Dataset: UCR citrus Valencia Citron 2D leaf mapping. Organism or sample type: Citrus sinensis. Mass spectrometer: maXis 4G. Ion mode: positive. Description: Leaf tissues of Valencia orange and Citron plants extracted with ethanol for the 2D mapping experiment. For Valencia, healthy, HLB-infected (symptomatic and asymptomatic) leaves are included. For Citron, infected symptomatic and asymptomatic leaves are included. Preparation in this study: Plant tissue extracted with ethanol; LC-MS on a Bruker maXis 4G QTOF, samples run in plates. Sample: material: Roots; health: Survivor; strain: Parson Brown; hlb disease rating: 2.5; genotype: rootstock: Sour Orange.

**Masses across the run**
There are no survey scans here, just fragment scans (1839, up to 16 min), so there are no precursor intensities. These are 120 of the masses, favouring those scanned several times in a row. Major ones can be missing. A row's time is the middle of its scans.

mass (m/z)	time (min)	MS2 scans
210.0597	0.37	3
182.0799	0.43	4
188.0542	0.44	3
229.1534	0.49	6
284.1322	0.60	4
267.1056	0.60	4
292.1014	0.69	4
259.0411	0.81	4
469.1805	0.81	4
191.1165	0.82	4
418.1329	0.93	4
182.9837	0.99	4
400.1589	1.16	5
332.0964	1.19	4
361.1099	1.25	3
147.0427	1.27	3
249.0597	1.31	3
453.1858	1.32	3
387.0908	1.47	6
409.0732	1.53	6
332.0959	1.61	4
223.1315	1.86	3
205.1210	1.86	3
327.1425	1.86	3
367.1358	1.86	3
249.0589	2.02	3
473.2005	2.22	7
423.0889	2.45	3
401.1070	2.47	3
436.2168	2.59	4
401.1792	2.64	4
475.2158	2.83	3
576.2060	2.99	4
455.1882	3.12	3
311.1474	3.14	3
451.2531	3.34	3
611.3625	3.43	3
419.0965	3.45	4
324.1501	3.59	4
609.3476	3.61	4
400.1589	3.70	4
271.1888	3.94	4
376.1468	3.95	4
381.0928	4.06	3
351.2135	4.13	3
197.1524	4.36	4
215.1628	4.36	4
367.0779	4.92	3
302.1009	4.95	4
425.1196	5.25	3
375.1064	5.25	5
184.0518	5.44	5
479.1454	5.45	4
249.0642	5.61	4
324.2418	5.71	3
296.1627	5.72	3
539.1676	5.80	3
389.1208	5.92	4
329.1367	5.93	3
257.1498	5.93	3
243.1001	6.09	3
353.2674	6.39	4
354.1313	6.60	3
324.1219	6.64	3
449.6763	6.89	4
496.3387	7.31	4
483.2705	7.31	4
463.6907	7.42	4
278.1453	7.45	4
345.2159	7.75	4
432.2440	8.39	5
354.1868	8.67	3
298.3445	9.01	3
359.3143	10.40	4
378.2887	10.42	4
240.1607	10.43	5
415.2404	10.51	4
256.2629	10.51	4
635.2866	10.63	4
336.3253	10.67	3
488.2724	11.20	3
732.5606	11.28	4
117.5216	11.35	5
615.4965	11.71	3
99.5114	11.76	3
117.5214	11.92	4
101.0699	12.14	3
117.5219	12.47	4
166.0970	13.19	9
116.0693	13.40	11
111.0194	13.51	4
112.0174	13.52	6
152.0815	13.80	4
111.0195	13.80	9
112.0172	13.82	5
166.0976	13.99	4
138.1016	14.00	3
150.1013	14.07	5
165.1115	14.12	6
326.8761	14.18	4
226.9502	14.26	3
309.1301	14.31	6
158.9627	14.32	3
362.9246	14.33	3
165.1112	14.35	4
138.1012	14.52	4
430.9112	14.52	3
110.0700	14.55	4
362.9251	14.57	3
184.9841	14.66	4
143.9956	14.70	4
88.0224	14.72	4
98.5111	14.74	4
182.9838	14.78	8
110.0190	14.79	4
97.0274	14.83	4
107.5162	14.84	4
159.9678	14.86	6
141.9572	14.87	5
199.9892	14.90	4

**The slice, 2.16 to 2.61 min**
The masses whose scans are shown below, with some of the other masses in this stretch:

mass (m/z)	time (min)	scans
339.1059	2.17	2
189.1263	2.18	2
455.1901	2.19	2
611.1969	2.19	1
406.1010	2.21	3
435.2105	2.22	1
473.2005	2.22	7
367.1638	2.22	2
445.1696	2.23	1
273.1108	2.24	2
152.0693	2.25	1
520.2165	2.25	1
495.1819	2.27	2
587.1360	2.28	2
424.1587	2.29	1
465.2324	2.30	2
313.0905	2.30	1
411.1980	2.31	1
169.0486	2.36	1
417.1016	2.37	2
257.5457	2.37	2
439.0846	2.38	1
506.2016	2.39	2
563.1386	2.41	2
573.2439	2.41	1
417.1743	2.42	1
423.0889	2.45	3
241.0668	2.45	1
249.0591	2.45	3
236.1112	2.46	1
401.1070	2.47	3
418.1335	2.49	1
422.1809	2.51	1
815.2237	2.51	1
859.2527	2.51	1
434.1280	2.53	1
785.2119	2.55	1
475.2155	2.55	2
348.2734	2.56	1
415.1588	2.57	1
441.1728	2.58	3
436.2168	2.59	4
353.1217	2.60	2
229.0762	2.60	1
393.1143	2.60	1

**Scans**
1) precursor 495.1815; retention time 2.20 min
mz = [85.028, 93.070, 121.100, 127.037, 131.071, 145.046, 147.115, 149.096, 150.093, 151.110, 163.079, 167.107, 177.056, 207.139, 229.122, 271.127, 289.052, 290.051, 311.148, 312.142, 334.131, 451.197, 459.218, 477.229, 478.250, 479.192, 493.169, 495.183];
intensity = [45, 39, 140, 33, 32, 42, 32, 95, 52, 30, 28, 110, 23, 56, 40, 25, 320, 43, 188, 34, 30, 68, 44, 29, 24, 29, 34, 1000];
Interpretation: C22H32NaO11+; most likely C22H32O11 as [M+Na]+. No structure assigned.
Annotated peaks:
- 85.028 C4H5O2+
- 93.070 C7H9+
- 121.100 C9H13+
- 145.046 C4H10NaO4+
- 147.115 C11H15+
- 149.096 C10H13O+
- 167.107 C10H15O2+
- 229.122 C15H17O2+
- 271.127 C15H20NaO3+
- 311.148 C16H23O6+ loss of C6H9NaO5
- 495.183 precursor

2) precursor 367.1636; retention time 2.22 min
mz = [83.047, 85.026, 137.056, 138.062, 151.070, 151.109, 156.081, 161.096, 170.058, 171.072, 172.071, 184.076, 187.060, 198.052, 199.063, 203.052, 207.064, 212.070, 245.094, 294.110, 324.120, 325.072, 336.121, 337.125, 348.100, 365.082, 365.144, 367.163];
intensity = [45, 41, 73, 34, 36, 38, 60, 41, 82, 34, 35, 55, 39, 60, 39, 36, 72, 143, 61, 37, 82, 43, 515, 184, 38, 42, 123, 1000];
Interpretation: Tentative composition C21H23N2O4+.
Annotated peaks:
- 85.026 C4H5O2+
- 151.070 C4H11N2O4+
- 151.109 C10H15O+
- 161.096 C11H13O+
- 170.058 C11H8NO+ loss of C10H15NO3
- 198.052 C12H8NO2+ loss of C9H15NO2
- 207.064 C11H11O4+ loss of C10H12N2
- 212.070 C13H10NO2+ loss of C8H13NO2
- 245.094 C18H13O+ loss of C3H10N2O3
- 294.110 C18H16NO3+ loss of C3H7NO
- 324.120 C19H18NO4+ loss of C2H5N
- 336.121 C20H18NO4+ loss of CH5N
- 367.163 precursor

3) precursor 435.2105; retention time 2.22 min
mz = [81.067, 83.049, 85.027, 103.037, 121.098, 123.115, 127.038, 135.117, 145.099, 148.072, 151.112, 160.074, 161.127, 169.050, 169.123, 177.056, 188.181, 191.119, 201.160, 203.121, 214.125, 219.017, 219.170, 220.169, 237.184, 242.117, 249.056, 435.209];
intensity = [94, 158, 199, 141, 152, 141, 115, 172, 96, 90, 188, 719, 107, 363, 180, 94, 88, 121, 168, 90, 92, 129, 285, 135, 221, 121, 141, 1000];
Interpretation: Low-mass fragments fit 103.037 C4H7O3+.

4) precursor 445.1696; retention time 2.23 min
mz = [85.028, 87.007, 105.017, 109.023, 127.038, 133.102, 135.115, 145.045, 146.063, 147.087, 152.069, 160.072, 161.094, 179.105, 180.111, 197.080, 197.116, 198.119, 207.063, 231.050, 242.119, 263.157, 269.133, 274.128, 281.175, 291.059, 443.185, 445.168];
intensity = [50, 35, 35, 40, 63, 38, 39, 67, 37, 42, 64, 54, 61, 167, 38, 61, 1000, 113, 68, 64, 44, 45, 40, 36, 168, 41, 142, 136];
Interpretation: C20H29O11+; most likely C20H28O11 as [M+H]+. No structure assigned.
Annotated peaks:
- 85.028 C4H5O2+
- 127.038 C6H7O3+
- 161.094 C11H13O+
- 179.105 C11H15O2+
- 197.080 C10H13O4+
- 197.116 C11H17O3+
- 207.063 C11H11O4+
- 231.050 C9H11O7+
- 281.175 C16H25O4+ loss of C4H4O7
- 445.168 precursor

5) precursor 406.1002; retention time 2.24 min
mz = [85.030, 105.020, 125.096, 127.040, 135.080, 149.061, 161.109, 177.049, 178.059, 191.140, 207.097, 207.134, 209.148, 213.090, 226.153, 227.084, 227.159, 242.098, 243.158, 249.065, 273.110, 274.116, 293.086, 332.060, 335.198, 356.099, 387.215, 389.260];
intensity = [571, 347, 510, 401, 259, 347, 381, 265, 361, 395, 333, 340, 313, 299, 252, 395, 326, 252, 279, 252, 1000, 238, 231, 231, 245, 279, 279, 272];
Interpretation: Low-mass fragments fit 135.080 C9H11O+.

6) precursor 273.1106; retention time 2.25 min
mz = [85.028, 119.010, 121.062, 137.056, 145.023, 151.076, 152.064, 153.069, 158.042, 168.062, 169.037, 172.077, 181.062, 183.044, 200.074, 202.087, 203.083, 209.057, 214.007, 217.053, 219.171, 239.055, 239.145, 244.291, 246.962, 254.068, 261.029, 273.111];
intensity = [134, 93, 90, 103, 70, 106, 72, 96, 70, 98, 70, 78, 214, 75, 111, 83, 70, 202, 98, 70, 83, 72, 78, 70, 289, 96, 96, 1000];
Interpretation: Tentative composition C16H17O4+. This scan alone may not settle the call.

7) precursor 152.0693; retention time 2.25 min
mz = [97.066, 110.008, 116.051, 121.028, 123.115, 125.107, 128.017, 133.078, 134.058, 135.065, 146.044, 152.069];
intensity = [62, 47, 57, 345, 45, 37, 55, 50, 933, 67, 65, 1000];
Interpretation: C8H10NO2+; most likely C8H9NO2 as [M+H]+. No structure assigned. This scan alone may not settle the call.
Annotated peaks:
- 121.028 C7H5O2+ loss of CH5N
- 134.058 C8H8NO+ loss of H2O
- 152.069 precursor
Candidates for C8H9NO2 [M+H]+, with the chance of each:
- N-Methylanthranilic Acid, CNc1ccccc1C(=O)O, p=0.14
- 2-Amino-3-methylbenzoic acid, Cc1cccc(C(=O)O)c1N, p=0.06
- something else, p=0.80

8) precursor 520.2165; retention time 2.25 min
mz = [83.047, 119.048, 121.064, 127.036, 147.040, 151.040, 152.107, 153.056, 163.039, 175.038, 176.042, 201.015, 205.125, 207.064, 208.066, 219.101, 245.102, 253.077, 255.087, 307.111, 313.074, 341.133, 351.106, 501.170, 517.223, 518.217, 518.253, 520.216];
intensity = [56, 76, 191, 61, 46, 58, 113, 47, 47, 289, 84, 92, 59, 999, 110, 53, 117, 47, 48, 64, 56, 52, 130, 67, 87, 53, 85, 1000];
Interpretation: C26H34NO10+; most likely C26H33NO10 as [M+H]+. No structure assigned. Likely class: Cinnamic acids and derivatives. This scan alone may not settle the call.
Annotated peaks:
- 83.047 C5H7O+
- 119.048 C8H7O+
- 121.064 C8H9O+
- 127.036 C6H7O3+
- 152.107 C9H14NO+
- 163.039 C9H7O3+
- 175.038 C10H7O3+
- 207.064 C11H11O4+
- 219.101 C13H15O3+
- 341.133 C20H21O5+ loss of C6H13NO5
- 351.106 C17H19O8+ loss of C9H15NO2
- 520.216 precursor
Candidates for C26H33NO10 [M+H]+, with the chance of each:
- CNCCc1ccc(OC2OC(COC(=O)C=Cc3cc(OC)c(O)c(OC)c3)C(O)C(O)C2O)cc1 (in silico), p=0.19
- something else, p=0.81

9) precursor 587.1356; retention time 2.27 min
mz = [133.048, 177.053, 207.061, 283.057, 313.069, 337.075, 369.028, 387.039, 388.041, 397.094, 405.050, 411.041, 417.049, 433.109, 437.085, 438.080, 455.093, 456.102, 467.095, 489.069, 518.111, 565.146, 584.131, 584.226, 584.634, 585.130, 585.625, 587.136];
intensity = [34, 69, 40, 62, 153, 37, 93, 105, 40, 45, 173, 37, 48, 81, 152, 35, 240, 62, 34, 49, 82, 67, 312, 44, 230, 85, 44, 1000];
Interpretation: C26H28NaO14+; most likely C26H28O14 as [M+Na]+. No structure assigned.

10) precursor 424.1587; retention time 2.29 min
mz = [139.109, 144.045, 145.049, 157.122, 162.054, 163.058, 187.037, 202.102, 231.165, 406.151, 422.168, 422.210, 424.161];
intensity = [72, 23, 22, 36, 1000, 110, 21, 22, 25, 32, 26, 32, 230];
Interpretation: Best formula C19H18FN9O2 as [M+H]+; not identified further.
Annotated peaks:
- 162.054 C9H8NO2+
- 424.161 precursor

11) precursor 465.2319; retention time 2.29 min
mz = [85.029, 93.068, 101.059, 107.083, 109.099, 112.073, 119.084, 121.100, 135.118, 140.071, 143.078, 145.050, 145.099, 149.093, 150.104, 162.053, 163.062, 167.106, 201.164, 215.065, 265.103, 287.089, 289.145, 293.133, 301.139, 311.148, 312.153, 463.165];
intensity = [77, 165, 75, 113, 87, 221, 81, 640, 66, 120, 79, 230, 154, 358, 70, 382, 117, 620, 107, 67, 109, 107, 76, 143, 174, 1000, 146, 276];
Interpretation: Tentative composition C21H37O11+. This scan alone may not settle the call.

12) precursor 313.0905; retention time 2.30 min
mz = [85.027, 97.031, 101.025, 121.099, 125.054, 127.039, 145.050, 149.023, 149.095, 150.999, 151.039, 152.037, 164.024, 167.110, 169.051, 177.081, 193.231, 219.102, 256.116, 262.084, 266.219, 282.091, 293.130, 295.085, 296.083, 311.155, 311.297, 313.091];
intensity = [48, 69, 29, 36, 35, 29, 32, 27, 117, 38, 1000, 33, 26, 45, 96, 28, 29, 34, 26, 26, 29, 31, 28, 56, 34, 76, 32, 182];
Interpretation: Tentative composition C14H17O8+.
Annotated peaks:
- 85.027 C4H5O2+
- 149.095 C10H13O+ loss of C4H4O7
- 151.039 C8H7O3+ loss of C6H10O5
- 313.091 precursor

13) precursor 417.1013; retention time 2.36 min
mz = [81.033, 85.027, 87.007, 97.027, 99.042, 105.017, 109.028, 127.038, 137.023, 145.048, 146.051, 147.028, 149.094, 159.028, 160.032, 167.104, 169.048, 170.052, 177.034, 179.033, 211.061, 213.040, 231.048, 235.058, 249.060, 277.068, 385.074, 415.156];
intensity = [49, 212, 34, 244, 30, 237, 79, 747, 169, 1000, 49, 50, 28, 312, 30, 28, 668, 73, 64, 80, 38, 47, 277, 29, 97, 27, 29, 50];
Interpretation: C17H21O12+; most likely C17H20O12 as [M+H]+. No structure assigned.
Annotated peaks:
- 81.033 C5H5O+
- 85.027 C4H5O2+
- 97.027 C5H5O2+
- 105.017 C3H5O4+
- 109.028 C6H5O2+
- 127.038 C6H7O3+
- 137.023 C7H5O3+
- 145.048 C6H9O4+
- 147.028 C5H7O5+
- 159.028 C6H7O5+
- 169.048 C8H9O4+
- 179.033 C9H7O4+
- 231.048 C9H11O7+ loss of C8H10O5
- 249.060 C9H13O8+ loss of C8H8O4

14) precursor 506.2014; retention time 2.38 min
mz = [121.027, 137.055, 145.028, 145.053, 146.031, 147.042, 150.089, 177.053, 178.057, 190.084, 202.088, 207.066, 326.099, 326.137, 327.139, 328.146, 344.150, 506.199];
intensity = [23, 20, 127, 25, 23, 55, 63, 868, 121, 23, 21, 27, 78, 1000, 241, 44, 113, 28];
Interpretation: C25H32NO10+; most likely C25H31NO10 as [M+H]+. No structure assigned. Likely class: Fatty Acyls.
Annotated peaks:
- 145.028 C9H5O2+
- 147.042 C9H7O2+
- 150.089 C9H12NO+
- 177.053 C10H9O3+
- 326.099 C18H16NO5+ loss of C7H16O5
- 326.137 C19H20NO4+ loss of C6H12O6
- 506.199 precursor

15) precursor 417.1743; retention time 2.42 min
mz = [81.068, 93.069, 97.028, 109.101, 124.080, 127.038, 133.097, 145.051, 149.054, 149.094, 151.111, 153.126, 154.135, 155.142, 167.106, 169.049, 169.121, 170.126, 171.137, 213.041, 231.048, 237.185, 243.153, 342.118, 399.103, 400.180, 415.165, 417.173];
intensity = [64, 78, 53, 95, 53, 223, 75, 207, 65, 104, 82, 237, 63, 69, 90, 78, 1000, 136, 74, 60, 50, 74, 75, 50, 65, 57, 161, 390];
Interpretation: Tentative composition C19H29O10+.
Annotated peaks:
- 81.068 C6H9+
- 93.069 C7H9+
- 97.028 C5H5O2+
- 109.101 C8H13+
- 127.038 C6H7O3+
- 149.094 C10H13O+
- 151.111 C10H15O+
- 153.126 C10H17O+
- 155.142 C10H19O+
- 167.106 C10H15O2+
- 169.049 C8H9O4+
- 169.121 C10H17O2+
- 171.137 C10H19O2+
- 231.048 C9H11O7+ loss of C10H18O3
- 237.185 C15H25O2+ loss of C4H4O8
- 417.173 precursor

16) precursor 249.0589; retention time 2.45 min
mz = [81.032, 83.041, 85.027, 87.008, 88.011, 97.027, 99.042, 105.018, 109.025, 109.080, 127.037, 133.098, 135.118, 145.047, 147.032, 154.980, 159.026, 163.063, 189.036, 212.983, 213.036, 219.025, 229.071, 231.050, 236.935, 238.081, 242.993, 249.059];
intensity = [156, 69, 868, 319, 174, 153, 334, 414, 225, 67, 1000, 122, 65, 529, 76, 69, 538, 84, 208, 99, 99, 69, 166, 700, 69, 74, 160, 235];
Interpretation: Composition C9H13O8+; not identified further.
Annotated peaks:
- 81.032 C5H5O+ loss of C4H8O7
- 85.027 C4H5O2+ loss of C5H8O6
- 87.008 C3H3O3+ loss of C6H10O5
- 97.027 C5H5O2+ loss of C4H8O6
- 99.042 C5H7O2+ loss of C4H6O6
- 105.018 C3H5O4+ loss of C6H8O4
- 127.037 C6H7O3+ loss of C3H6O5
- 145.047 C6H9O4+ loss of C3H4O4
- 159.026 C6H7O5+ loss of C3H6O3
- 189.036 C7H9O6+ loss of C2H4O2
- 213.036 C9H9O6+ loss of 2 H2O
- 231.050 C9H11O7+ loss of H2O
- 249.059 precursor

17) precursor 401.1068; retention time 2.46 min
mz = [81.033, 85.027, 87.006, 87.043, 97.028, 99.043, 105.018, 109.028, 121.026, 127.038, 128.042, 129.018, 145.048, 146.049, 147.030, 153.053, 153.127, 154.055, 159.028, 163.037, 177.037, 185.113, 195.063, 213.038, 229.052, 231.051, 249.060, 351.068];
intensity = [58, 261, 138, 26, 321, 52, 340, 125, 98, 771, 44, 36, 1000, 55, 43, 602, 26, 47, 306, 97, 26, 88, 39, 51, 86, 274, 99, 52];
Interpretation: C17H21O11+; most likely C17H20O11 as [M+H]+. No structure assigned. Likely class: Organooxygen compounds.
Annotated peaks:
- 81.033 C5H5O+
- 85.027 C4H5O2+
- 87.006 C3H3O3+
- 97.028 C5H5O2+
- 99.043 C5H7O2+
- 105.018 C3H5O4+
- 109.028 C6H5O2+
- 121.026 C7H5O2+
- 127.038 C6H7O3+
- 145.048 C6H9O4+
- 153.053 C8H9O3+
- 159.028 C6H7O5+
- 163.037 C9H7O3+
- 213.038 C9H9O6+ loss of C8H12O5
- 229.052 C6H13O9+ loss of C11H8O2
- 249.060 C9H13O8+ loss of C8H8O3
- 351.068 C16H15O9+
Candidates for C17H20O11 [M+H]+, with the chance of each:
- COC(=O)c1ccccc1OC1OC(COC(=O)CC(=O)O)C(O)C(O)C1O (in silico), p=0.18
- something else, p=0.82

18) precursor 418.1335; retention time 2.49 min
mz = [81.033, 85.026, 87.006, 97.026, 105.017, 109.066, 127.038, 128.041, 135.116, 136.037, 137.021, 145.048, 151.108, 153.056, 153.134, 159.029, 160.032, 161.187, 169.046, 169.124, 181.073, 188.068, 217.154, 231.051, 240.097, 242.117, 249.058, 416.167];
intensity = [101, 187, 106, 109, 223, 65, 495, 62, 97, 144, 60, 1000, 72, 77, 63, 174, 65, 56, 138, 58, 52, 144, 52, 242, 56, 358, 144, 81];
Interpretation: Elutes with scan 17, and together they fit one molecule, C17H20O11, as [M+H]+ there and [M+NH4]+ here. So this ion is probably C17H24NO11+.
Annotated peaks:
- 81.033 C5H5O+
- 85.026 C4H5O2+
- 87.006 C3H3O3+
- 97.026 C5H5O2+
- 105.017 C3H5O4+
- 127.038 C6H7O3+
- 135.116 C10H15+
- 137.021 C7H5O3+
- 145.048 C6H9O4+
- 188.068 C11H10NO2+
- 242.117 C15H16NO2+
- 249.058 C9H13O8+ loss of C8H11NO3

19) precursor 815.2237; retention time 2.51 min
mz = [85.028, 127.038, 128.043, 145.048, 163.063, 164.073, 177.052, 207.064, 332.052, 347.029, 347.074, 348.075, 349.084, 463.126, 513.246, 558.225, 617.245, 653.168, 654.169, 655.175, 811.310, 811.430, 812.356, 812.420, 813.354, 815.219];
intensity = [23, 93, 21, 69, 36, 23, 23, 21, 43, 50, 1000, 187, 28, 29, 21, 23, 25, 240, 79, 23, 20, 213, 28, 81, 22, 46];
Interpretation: C35H43O22+; most likely C35H42O22 as [M+H]+. No structure assigned.
Annotated peaks:
- 127.038 C6H7O3+
- 145.048 C6H9O4+
- 347.074 C17H15O8+
- 653.168 C29H33O17+ loss of C6H10O5
- 815.219 precursor
Candidates for C35H42O22 [M+H]+, with the chance of each:
- COc1cc(-c2oc3c(OC)c(O)cc(O)c3c(=O)c2OC2OC(COC(=O)CC(C)(O)CC(=O)OC3OC(CO)C(O)C(O)C3O)C(O)C(O)C2O)ccc1O, p=0.16
- something else, p=0.84

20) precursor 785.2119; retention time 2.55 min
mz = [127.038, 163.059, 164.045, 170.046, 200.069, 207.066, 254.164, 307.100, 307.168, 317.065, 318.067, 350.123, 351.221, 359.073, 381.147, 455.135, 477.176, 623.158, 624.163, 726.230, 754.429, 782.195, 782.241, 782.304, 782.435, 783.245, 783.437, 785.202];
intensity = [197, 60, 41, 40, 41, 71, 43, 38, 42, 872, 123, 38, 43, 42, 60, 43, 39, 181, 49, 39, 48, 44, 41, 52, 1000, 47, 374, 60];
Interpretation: Tentative composition C34H41O21+. Much of the strong signal is not assigned to this ion.

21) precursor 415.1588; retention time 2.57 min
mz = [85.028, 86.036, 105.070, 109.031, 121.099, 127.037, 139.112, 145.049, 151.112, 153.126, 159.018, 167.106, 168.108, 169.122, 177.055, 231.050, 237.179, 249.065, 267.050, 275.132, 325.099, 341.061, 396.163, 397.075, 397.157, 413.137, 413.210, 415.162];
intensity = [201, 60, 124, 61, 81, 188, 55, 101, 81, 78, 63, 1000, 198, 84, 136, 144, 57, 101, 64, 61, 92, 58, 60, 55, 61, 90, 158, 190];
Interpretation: Tentative composition C19H27O10+.
Annotated peaks:
- 85.028 C4H5O2+
- 105.070 C8H9+
- 127.037 C6H7O3+
- 139.112 C9H15O+
- 145.049 C6H9O4+
- 151.112 C10H15O+
- 153.126 C10H17O+
- 167.106 C10H15O2+
- 169.122 C10H17O2+
- 177.055 C10H9O3+

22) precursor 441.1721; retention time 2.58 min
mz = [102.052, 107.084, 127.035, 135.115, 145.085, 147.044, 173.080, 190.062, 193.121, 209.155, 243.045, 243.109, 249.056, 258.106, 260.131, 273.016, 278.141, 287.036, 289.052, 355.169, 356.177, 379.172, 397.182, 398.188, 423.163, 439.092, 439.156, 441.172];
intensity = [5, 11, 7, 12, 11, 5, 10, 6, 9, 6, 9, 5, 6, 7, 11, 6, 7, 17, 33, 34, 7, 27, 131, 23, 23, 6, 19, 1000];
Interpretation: C19H30NaO10+; most likely C19H30O10 as [M+Na]+. No structure assigned.
Annotated peaks:
- 107.084 C8H11+
- 127.035 C4H8NaO3+
- 135.115 C10H15+
- 145.085 C7H13O3+
- 173.080 C8H13O4+
- 193.121 C12H17O2+
- 243.045 C8H12NaO7+ loss of C11H18O3
- 249.056 C7H14NaO8+ loss of C12H16O2
- 355.169 C16H28NaO7+ loss of C3H2O3
- 379.172 C18H28NaO7+ loss of CH2O3
- 397.182 C18H30NaO8+ loss of CO2
- 423.163 C19H28NaO9+ loss of H2O
- 441.172 precursor

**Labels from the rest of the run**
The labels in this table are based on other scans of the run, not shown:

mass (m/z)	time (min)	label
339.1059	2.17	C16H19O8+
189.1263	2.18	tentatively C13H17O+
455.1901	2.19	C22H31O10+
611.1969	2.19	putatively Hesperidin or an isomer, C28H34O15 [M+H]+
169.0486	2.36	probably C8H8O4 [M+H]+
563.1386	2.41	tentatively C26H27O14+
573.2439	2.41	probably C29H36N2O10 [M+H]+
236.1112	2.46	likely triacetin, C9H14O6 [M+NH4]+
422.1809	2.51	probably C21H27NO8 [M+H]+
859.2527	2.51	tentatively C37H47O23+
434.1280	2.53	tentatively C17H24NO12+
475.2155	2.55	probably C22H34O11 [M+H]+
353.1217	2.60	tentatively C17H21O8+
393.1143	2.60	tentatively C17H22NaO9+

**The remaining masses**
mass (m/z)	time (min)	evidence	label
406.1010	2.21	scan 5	unknown
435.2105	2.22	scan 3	unknown
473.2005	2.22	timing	probably [M+H]+ of the molecule that gives 495.1819 (C22H32O11)
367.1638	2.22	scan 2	tentatively C21H23N2O4+
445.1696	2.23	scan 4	probably C20H28O11 [M+H]+
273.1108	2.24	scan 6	tentatively C16H17O4+
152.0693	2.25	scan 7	probably C8H9NO2 [M+H]+
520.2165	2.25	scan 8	probably C26H33NO10 [M+H]+
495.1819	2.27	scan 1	probably C22H32O11 [M+Na]+
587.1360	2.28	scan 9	probably C26H28O14 [M+Na]+
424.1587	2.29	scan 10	probably C19H18FN9O2 [M+H]+
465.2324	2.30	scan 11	tentatively C21H37O11+
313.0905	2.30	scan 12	tentatively C14H17O8+
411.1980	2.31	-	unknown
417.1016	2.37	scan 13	probably C17H20O12 [M+H]+
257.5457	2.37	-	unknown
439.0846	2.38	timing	probably [M+Na]+ of the molecule that gives 417.1016 (C17H20O12)
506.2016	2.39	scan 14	probably C25H31NO10 [M+H]+
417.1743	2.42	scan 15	tentatively C19H29O10+
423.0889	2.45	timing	probably [M+Na]+ of the molecule that gives 401.1070 (C17H20O11)
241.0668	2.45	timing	probably [M+Na]+ of the molecule that gives 236.1112 (likely triacetin)
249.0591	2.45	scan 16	C9H13O8+
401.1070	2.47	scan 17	probably C17H20O11 [M+H]+
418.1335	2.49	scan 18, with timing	probably [M+NH4]+ of the molecule that gives 401.1070 (C17H20O11)
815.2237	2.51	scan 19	probably C35H42O22 [M+H]+
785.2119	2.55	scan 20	tentatively C34H41O21+ (the spectrum may be mixed)
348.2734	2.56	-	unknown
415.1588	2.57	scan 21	tentatively C19H27O10+
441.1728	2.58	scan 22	probably C19H30O10 [M+Na]+
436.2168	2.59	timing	probably [M+NH4]+ of the molecule that gives 441.1728 (C19H30O10)
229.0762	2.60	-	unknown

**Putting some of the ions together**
- At 2.27 min, 2 masses probably come from one molecule, C22H32O11: 495.1819 [M+Na]+ and 473.2005 [M+H]+.
- At 2.37 min, 2 masses probably come from one molecule, C17H20O12: 417.1016 [M+H]+ and 439.0846 [M+Na]+.
- At 2.46 min, 2 masses probably come from one molecule, likely triacetin (C9H14O6): 236.1112 [M+NH4]+ and 241.0668 [M+Na]+.
- At 2.47 min, 3 masses probably come from one molecule, C17H20O11: 401.1070 [M+H]+, 423.0889 [M+Na]+ and 418.1335 [M+NH4]+.
- At 2.58 min, 2 masses probably come from one molecule, C19H30O10: 441.1728 [M+Na]+ and 436.2168 [M+NH4]+.